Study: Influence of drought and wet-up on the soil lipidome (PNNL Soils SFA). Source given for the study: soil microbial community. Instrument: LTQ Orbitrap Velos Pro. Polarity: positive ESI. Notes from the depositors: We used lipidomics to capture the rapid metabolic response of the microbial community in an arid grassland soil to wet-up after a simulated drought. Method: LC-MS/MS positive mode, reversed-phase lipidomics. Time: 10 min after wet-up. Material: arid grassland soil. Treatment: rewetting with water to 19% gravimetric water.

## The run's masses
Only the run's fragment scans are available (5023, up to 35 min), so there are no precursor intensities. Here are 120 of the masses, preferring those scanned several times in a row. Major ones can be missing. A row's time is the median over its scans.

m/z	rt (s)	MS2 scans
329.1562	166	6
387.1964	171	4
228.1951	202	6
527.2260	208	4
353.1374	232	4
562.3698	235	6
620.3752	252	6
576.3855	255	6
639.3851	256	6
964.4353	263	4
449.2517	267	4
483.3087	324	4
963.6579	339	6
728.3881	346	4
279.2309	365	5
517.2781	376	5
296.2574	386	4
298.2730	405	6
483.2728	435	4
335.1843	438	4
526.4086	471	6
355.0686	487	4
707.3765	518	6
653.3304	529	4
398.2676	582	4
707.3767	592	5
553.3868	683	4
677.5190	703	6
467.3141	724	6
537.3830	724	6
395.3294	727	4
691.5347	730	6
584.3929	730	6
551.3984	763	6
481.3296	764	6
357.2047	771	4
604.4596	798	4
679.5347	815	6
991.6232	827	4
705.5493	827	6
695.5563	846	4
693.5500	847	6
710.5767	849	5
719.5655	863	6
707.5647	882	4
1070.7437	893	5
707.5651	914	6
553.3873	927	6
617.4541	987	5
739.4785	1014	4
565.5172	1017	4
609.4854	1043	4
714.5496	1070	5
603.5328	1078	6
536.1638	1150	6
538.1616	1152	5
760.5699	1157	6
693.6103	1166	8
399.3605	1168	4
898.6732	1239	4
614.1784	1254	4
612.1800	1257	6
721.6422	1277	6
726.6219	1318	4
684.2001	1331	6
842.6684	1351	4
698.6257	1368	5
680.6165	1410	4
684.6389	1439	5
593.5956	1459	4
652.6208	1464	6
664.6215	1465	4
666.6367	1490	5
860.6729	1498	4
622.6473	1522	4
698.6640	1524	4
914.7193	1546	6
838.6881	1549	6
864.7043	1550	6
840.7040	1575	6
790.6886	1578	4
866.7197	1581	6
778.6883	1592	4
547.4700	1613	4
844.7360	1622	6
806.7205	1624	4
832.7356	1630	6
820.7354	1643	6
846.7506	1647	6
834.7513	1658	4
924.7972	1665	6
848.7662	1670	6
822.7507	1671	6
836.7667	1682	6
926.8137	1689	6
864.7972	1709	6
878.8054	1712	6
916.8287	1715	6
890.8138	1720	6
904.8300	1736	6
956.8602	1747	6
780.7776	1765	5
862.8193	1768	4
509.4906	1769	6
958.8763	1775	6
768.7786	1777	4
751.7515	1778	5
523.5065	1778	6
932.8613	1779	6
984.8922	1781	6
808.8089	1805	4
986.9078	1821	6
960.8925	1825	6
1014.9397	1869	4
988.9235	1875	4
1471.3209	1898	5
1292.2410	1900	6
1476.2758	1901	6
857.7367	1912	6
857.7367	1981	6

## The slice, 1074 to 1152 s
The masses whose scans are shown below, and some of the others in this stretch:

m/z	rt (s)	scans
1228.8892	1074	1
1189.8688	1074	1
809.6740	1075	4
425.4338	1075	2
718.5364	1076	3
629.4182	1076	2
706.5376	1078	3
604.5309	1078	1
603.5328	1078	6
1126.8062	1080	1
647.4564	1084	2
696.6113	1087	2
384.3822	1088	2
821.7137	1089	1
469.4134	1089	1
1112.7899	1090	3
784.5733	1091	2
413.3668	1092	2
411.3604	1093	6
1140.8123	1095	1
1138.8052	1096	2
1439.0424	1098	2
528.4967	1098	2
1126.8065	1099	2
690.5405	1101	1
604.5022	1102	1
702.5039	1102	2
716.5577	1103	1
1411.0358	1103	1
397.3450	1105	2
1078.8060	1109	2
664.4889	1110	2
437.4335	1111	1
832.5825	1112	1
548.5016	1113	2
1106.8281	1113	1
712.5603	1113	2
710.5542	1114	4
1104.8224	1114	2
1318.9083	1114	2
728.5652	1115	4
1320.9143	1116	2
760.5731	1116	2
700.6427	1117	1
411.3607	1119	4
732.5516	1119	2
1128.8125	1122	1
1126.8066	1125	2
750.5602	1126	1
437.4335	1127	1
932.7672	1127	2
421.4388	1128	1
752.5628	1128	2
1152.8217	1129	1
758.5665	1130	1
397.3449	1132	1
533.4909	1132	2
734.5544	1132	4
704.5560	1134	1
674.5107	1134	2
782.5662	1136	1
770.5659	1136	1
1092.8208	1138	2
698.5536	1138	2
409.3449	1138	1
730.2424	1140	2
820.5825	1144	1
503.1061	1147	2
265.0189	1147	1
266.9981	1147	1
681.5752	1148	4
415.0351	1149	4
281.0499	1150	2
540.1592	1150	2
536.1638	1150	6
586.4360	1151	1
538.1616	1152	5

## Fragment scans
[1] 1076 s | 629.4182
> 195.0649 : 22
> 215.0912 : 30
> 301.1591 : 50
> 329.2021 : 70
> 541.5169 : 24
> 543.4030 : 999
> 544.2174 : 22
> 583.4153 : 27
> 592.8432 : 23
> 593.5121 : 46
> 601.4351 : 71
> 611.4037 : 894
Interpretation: The ion is C41H57O5+. A better scan would help confirm this.

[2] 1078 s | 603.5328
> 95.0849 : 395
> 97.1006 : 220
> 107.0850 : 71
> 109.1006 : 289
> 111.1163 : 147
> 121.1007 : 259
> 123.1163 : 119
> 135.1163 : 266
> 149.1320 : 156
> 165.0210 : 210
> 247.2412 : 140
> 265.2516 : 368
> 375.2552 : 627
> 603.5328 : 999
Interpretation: Ion formula probably C39H71O4+. (p = 0.52).
Peak assignments:
  95.0849: C7H11+
  97.1006: C7H13+
  107.0850: C8H11+
  109.1006: C8H13+
  111.1163: C8H15+
  121.1007: C9H13+
  123.1163: C9H15+
  135.1163: C10H15+
  149.1320: C11H17+
  247.2412: C18H31+
  265.2516: C18H33O+
  603.5328: precursor

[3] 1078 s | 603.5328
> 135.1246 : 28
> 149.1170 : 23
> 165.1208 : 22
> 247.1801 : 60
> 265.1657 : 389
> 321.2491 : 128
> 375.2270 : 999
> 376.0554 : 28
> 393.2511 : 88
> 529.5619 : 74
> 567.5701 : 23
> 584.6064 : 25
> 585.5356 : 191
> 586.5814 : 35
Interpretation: Ion formula probably C39H71O4+. A better scan would help confirm this. Much of the strong signal is not assigned to this ion.

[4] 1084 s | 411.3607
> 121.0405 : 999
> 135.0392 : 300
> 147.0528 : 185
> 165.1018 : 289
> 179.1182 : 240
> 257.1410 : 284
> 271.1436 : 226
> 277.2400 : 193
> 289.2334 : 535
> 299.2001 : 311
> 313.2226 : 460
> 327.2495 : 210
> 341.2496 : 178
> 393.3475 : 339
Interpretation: The ion is C29H47O+. A better scan would help confirm this. Much of the strong signal is not assigned to this ion.

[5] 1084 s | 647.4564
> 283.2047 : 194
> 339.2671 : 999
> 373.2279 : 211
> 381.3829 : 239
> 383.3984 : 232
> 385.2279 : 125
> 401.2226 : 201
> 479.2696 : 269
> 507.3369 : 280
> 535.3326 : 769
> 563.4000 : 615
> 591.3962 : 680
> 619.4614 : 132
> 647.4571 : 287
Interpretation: Ion formula probably C42H64O3P+. (p = 0.59). Class: Benzene and substituted derivatives.
Peak assignments:
  401.2226: C24H34O3P+
  479.2696: C30H40O3P+
  535.3326: C34H48O3P+
  591.3962: C38H56O3P+ loss of C4H8
  647.4571: precursor
Chance of each structure for C42H63O3P [M+H]+:
  Irgafos 168, CC(C)(C)c1ccc(OP(Oc2ccc(C(C)(C)C)cc2C(C)(C)C)Oc2ccc(C(C)(C)C)cc2C(C)(C)C)c(C(C)(C)C)c1: 24%
  tris(3,5-ditert-butylphenyl) phosphite, CC(C)(C)c1cc(OP(Oc2cc(C(C)(C)C)cc(C(C)(C)C)c2)Oc2cc(C(C)(C)C)cc(C(C)(C)C)c2)cc(C(C)(C)C)c1: 4%
  none of these: 72%

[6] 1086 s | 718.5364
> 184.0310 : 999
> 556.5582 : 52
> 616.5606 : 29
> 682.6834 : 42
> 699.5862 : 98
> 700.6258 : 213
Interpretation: Ion formula probably C39H77NO8P+. (p = 0.71)

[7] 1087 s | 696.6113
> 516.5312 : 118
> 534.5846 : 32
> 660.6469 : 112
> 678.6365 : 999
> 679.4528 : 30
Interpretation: Reads as inorganic or metal-containing ion. (p = 0.80)

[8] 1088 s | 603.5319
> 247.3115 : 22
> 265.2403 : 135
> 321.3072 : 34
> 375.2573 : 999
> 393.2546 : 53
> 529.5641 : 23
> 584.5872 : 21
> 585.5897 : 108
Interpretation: Ion formula probably C39H71O4+. A better scan would help confirm this. Much of the strong signal is not assigned to this ion.

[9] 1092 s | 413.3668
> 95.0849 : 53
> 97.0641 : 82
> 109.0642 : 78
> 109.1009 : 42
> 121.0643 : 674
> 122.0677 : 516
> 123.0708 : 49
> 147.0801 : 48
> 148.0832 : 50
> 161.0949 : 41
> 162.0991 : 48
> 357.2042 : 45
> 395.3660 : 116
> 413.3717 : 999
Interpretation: Ion formula probably C29H47O+. What was isolated is the M+2 isotope of that ion. (p = 0.73)

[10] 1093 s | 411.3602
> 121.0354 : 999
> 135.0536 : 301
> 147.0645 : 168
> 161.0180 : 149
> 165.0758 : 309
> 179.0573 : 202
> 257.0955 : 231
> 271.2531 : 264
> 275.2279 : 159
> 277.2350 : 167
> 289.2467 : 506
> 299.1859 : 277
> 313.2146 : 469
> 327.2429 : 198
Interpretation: The ion is C29H47O+. A better scan would help confirm this. Much of the strong signal is not assigned to this ion.

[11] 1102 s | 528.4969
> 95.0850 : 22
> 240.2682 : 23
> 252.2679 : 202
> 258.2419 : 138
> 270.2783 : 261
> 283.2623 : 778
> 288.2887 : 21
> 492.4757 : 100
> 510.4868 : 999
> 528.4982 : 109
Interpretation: Tentatively the lipid Cer 32:0;O3 (C32H65NO4, [M+H]+). (p = 0.62).
Peak assignments:
  252.2679: C17H34N+
  258.2419: C15H32NO2+
  270.2783: C17H36NO+
  283.2623: C18H35O2+
  492.4757: C32H62NO2+ loss of 2 H2O
  510.4868: C32H64NO3+ loss of H2O
  528.4982: precursor

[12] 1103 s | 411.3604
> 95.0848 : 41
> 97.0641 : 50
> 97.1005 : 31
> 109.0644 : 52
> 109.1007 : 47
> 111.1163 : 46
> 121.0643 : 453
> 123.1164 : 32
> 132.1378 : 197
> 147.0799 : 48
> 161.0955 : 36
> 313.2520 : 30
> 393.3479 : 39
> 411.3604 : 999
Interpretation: C29H47O+; most likely C29H46O as [M+H]+. No structure assigned. (p = 0.85).
Peak assignments:
  95.0848: C7H11+
  97.0641: C6H9O+
  97.1005: C7H13+
  109.0644: C7H9O+
  109.1007: C8H13+
  111.1163: C8H15+
  121.0643: C8H9O+
  123.1164: C9H15+
  147.0799: C10H11O+
  161.0955: C11H13O+
  313.2520: C22H33O+ loss of C7H14
  411.3604: precursor
Chance of each structure for C29H46O [M+H]+:
  CCC(CCC(C)C1CCC2C3CC=C4CC(=O)C=CC4(C)C3CCC12C)C(C)C: 48%
  5DFB5B8A-B23B-476A-A16D-E3081D5A7195, CCC(CCC(C)C1CCC2C3CCC4=CC=CC(=O)C4(C)C3CCC12C)C(C)C: 5%
  none of these: 47%

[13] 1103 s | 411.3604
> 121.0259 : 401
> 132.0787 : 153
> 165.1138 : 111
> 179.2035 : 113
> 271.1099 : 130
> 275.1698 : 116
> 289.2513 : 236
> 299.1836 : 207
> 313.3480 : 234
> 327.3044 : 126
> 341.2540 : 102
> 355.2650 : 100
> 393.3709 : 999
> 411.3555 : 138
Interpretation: The ion is C29H47O+. A better scan would help confirm this. Much of the strong signal is not assigned to this ion.

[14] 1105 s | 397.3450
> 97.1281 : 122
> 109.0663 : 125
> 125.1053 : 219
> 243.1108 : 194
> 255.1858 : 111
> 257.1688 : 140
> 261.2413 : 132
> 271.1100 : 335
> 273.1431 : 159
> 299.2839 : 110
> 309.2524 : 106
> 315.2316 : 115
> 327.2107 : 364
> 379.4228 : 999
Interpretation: The ion is C28H45O+. A better scan would help confirm this. Much of the strong signal is not assigned to this ion.

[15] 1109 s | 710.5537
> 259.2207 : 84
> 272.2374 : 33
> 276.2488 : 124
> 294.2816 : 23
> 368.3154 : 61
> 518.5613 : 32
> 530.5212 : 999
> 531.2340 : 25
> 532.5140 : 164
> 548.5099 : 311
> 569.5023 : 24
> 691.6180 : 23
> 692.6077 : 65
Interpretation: Ion formula probably C41H76NO8+. A better scan would help confirm this. Much of the strong signal is not assigned to this ion.

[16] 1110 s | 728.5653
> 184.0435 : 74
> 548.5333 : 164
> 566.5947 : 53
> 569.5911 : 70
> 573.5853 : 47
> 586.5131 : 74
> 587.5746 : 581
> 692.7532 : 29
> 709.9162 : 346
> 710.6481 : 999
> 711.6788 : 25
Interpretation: Ion formula probably C41H78NO9+. A better scan would help confirm this. Much of the strong signal is not assigned to this ion.

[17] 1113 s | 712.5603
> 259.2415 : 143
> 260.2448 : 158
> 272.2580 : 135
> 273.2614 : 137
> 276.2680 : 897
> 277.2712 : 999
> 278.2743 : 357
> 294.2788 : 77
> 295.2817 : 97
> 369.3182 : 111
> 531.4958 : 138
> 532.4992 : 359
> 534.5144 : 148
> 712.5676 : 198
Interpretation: Ion formula probably C41H76NO8+. (p = 0.87) Class: Sphingolipids. What was isolated is the M+2 isotope of that ion.

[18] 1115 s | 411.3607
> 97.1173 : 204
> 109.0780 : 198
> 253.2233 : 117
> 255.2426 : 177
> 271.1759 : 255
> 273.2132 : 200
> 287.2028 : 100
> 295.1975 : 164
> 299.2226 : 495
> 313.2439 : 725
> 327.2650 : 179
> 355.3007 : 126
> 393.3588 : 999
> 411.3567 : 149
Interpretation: Ion formula probably C29H47O+. A better scan would help confirm this. Much of the strong signal is not assigned to this ion.

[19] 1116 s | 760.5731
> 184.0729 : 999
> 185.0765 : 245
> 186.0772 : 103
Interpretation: Tentatively the lipid PC 34:2 (C42H80NO8P, [M+H]+). What was isolated is the M+2 isotope of that ion. (p = 0.60)

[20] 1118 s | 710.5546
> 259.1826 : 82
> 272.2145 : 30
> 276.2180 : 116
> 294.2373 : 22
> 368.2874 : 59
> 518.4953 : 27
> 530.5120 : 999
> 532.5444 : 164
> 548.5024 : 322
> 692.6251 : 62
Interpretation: Ion formula probably C41H76NO8+. (p = 0.77).
Peak assignments:
  530.5120: C32H68NO4+
  532.5444: C36H70NO+
  548.5024: C35H66NO3+

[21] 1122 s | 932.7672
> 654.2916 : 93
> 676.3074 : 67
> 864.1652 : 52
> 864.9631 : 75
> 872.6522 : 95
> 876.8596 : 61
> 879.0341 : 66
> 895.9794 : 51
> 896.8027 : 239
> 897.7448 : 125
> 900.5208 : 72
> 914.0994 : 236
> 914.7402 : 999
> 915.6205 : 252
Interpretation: Ion formula probably C60H102NO6+.

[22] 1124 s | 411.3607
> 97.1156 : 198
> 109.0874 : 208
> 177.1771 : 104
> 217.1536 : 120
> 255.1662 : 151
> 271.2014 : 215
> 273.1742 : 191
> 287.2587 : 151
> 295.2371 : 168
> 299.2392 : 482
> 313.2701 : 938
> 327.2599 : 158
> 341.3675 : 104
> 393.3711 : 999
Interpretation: The ion is C29H47O+. A better scan would help confirm this. Much of the strong signal is not assigned to this ion.

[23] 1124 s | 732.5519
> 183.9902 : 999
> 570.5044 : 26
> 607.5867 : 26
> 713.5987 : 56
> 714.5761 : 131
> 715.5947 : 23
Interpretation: Ion formula probably C40H79NO8P+. A better scan would help confirm this.

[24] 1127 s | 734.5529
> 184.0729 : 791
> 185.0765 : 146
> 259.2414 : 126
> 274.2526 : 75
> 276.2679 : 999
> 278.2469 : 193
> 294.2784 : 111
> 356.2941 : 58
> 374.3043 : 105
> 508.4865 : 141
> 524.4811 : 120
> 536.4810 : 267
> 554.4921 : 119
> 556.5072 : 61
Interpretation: Neutral losses: C6H12O6 to 554.4921.

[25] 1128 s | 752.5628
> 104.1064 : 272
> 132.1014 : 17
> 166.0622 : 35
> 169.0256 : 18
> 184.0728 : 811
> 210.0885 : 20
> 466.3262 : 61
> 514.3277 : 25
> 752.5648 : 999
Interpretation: By mass alone: 104.1064 C5H14NO+. Commonly read as 104.1064 (choline), though other structures fit. Ranked ion formulas (unconfirmed): C41H79NNaO9+, score 0.13.

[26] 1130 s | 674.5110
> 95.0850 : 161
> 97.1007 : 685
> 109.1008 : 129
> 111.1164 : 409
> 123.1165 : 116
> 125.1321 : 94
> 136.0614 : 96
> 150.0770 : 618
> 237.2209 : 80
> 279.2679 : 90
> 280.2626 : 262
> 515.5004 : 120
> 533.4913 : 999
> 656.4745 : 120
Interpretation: C37H73NO7P+; most likely C37H72NO7P as [M+H]+. No structure assigned. (p = 0.80). Class: Glycerophospholipids.
Peak assignments:
  95.0850: C7H11+
  97.1007: C7H13+
  109.1008: C8H13+
  111.1164: C8H15+
  123.1165: C9H15+
  125.1321: C9H17+
  237.2209: C16H29O+
  279.2679: C19H35O+
  280.2626: C18H34NO+
  515.5004: C32H67O4+
  533.4913: C35H65O3+
  656.4745: C37H69O7P+•

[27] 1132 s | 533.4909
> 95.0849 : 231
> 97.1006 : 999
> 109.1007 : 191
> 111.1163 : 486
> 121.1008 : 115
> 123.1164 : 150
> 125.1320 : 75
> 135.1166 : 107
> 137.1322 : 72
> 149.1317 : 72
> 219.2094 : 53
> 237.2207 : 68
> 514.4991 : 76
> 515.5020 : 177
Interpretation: Ion formula probably C35H65O3+. (p = 0.71).
Peak assignments:
  95.0849: C7H11+
  97.1006: C7H13+
  109.1007: C8H13+
  111.1163: C8H15+
  121.1008: C9H13+
  123.1164: C9H15+
  125.1320: C9H17+
  135.1166: C10H15+
  137.1322: C10H17+
  149.1317: C11H17+
  219.2094: C16H27+
  237.2207: C16H29O+

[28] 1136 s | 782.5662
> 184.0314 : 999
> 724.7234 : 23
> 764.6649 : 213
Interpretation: Tentatively the lipid PC 36:4 (C44H80NO8P, [M+H]+). A better scan would help confirm this. (p = 0.67)

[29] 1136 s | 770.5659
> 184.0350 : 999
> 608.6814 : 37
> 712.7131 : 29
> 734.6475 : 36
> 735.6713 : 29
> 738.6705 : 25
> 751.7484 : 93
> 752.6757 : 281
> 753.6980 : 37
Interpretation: Ion formula probably C43H81NO8P+.

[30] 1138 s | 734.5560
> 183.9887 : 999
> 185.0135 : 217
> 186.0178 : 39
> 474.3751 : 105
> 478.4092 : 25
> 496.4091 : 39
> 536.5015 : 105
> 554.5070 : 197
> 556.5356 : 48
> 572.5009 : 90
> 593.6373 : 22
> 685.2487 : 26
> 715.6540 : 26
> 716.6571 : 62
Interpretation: Ion formula probably C43H76NO8+. A better scan would help confirm this.

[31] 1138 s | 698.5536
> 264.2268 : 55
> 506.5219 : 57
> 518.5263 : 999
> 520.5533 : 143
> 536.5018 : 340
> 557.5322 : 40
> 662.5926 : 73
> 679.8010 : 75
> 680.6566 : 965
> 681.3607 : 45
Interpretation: Likely the lipid HexCer 34:1;O3 (C40H77NO9, [M+H-H2O]+). (p = 0.75).
Peak assignments:
  518.5263: C35H68NO+
  536.5018: C34H66NO3+

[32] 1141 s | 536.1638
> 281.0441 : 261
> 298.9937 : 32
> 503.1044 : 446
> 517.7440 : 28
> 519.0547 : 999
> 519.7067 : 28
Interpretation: Reads as siloxane background ion. A better scan would help confirm this. (p = 0.93)

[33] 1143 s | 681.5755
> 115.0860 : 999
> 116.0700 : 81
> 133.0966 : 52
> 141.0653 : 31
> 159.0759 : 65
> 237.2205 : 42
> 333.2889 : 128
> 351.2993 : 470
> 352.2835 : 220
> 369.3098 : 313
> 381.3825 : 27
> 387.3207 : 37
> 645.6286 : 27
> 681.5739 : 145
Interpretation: Tentatively CCCCCCCCCCCCCC(CC(=O)NC(CCCN)C(=O)O)OC(=O)CC(O)CCCCCCCC1CC1CCCCCC or a related isomer (C40H76N2O6, [M+H]+). (p = 0.52). Class: Carboxylic acids and derivatives.
Peak assignments:
  115.0860: C5H11N2O+
  116.0700: C5H10NO2+
  133.0966: C5H13N2O2+
  159.0759: C6H11N2O3+
  237.2205: C16H29O+
  333.2889: C21H37N2O+
  351.2993: C21H39N2O2+
  352.2835: C21H38NO3+
  369.3098: C21H41N2O3+
  681.5739: precursor
Chance of each structure for C40H76N2O6 [M+H]+:
  CCCCCCCCCCCCCC(CC(=O)NC(CCCN)C(=O)O)OC(=O)CC(O)CCCCCCCC1CC1CCCCCC: 34%
  CCCCCCCCCCCCCC(CC(=O)NC(CCCN)C(=O)O)OC(=O)C(O)CCCCCCCCC1CC1CCCCCC: 23%
  none of these: 43%

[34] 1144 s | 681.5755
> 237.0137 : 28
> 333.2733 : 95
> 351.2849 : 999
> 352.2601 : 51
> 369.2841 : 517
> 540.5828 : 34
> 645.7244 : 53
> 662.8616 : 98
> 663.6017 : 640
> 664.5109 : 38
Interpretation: The ion is C40H77N2O6+. A better scan would help confirm this.

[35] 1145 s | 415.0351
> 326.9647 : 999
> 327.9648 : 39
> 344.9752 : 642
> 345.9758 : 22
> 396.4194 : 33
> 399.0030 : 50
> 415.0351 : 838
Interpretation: Reads as inorganic or metal-containing ion. (p = 0.80)

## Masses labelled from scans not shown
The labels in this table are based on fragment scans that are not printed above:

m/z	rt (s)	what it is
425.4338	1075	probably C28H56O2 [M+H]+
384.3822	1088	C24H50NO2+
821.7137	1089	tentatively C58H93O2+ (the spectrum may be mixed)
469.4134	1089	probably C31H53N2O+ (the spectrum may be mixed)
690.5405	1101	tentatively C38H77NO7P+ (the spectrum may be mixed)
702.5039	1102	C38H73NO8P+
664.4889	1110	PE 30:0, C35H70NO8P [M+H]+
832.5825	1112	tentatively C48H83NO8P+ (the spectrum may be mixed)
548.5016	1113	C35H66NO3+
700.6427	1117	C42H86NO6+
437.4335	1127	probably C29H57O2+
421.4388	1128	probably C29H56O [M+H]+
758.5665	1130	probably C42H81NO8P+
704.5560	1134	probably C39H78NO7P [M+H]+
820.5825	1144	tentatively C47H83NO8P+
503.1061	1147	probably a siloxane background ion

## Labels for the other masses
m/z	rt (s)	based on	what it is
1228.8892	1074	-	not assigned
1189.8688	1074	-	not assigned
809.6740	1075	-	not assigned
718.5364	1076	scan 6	tentatively C39H77NO8P+
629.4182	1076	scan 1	probably C41H57O5+
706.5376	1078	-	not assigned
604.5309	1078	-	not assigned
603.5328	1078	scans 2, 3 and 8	tentatively C39H71O4+
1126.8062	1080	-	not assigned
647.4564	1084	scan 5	tentatively C42H64O3P+
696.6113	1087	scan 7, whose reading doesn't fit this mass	not assigned
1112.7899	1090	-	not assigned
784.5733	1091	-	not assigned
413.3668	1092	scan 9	perhaps an isotope peak of C29H47O+
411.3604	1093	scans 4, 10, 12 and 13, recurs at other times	probably C29H46O [M+H]+ (perhaps background, or a peak's tail)
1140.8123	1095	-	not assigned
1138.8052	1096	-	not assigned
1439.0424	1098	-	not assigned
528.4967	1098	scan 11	tentatively Cer 32:0;O3, C32H65NO4 [M+H]+
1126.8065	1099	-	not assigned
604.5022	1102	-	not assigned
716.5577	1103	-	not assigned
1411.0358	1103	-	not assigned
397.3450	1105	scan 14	probably C28H45O+ (the spectrum may be mixed)
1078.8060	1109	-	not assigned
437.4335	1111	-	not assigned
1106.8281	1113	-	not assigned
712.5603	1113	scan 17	perhaps an isotope peak of C41H76NO8+
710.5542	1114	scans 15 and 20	tentatively C41H76NO8+ (the spectrum may be mixed)
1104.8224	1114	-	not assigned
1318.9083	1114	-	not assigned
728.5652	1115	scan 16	tentatively C41H78NO9+ (the spectrum may be mixed)
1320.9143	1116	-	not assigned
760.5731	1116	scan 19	perhaps an isotope peak of C42H81NO8P+
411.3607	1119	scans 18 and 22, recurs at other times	tentatively C29H47O+ (the spectrum may be mixed) (perhaps background, or a peak's tail)
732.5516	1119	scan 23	tentatively C40H79NO8P+
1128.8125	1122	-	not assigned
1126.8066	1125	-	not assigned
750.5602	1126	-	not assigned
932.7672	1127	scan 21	tentatively C60H102NO6+
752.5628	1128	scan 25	not assigned
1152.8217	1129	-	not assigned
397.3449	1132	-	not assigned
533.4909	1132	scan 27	tentatively C35H65O3+
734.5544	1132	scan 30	tentatively C43H76NO8+
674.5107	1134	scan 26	probably C37H72NO7P [M+H]+
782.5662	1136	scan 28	tentatively PC 36:4, C44H80NO8P [M+H]+
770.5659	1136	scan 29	tentatively C43H81NO8P+
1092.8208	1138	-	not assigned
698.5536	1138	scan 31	likely HexCer 34:1;O3, C40H77NO9 [M+H-H2O]+
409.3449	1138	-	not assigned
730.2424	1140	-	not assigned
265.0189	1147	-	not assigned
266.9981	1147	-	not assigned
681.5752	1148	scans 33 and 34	tentatively CCCCCCCCCCCCCC(CC(=O)NC(CCCN)C(=O)O)OC(=O)CC(O)CCCCCCCC1CC1CCCCCC or an isomer, C40H76N2O6 [M+H]+
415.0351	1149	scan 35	probably an inorganic or metal-containing ion
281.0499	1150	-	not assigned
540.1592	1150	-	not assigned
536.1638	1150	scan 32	probably a siloxane background ion
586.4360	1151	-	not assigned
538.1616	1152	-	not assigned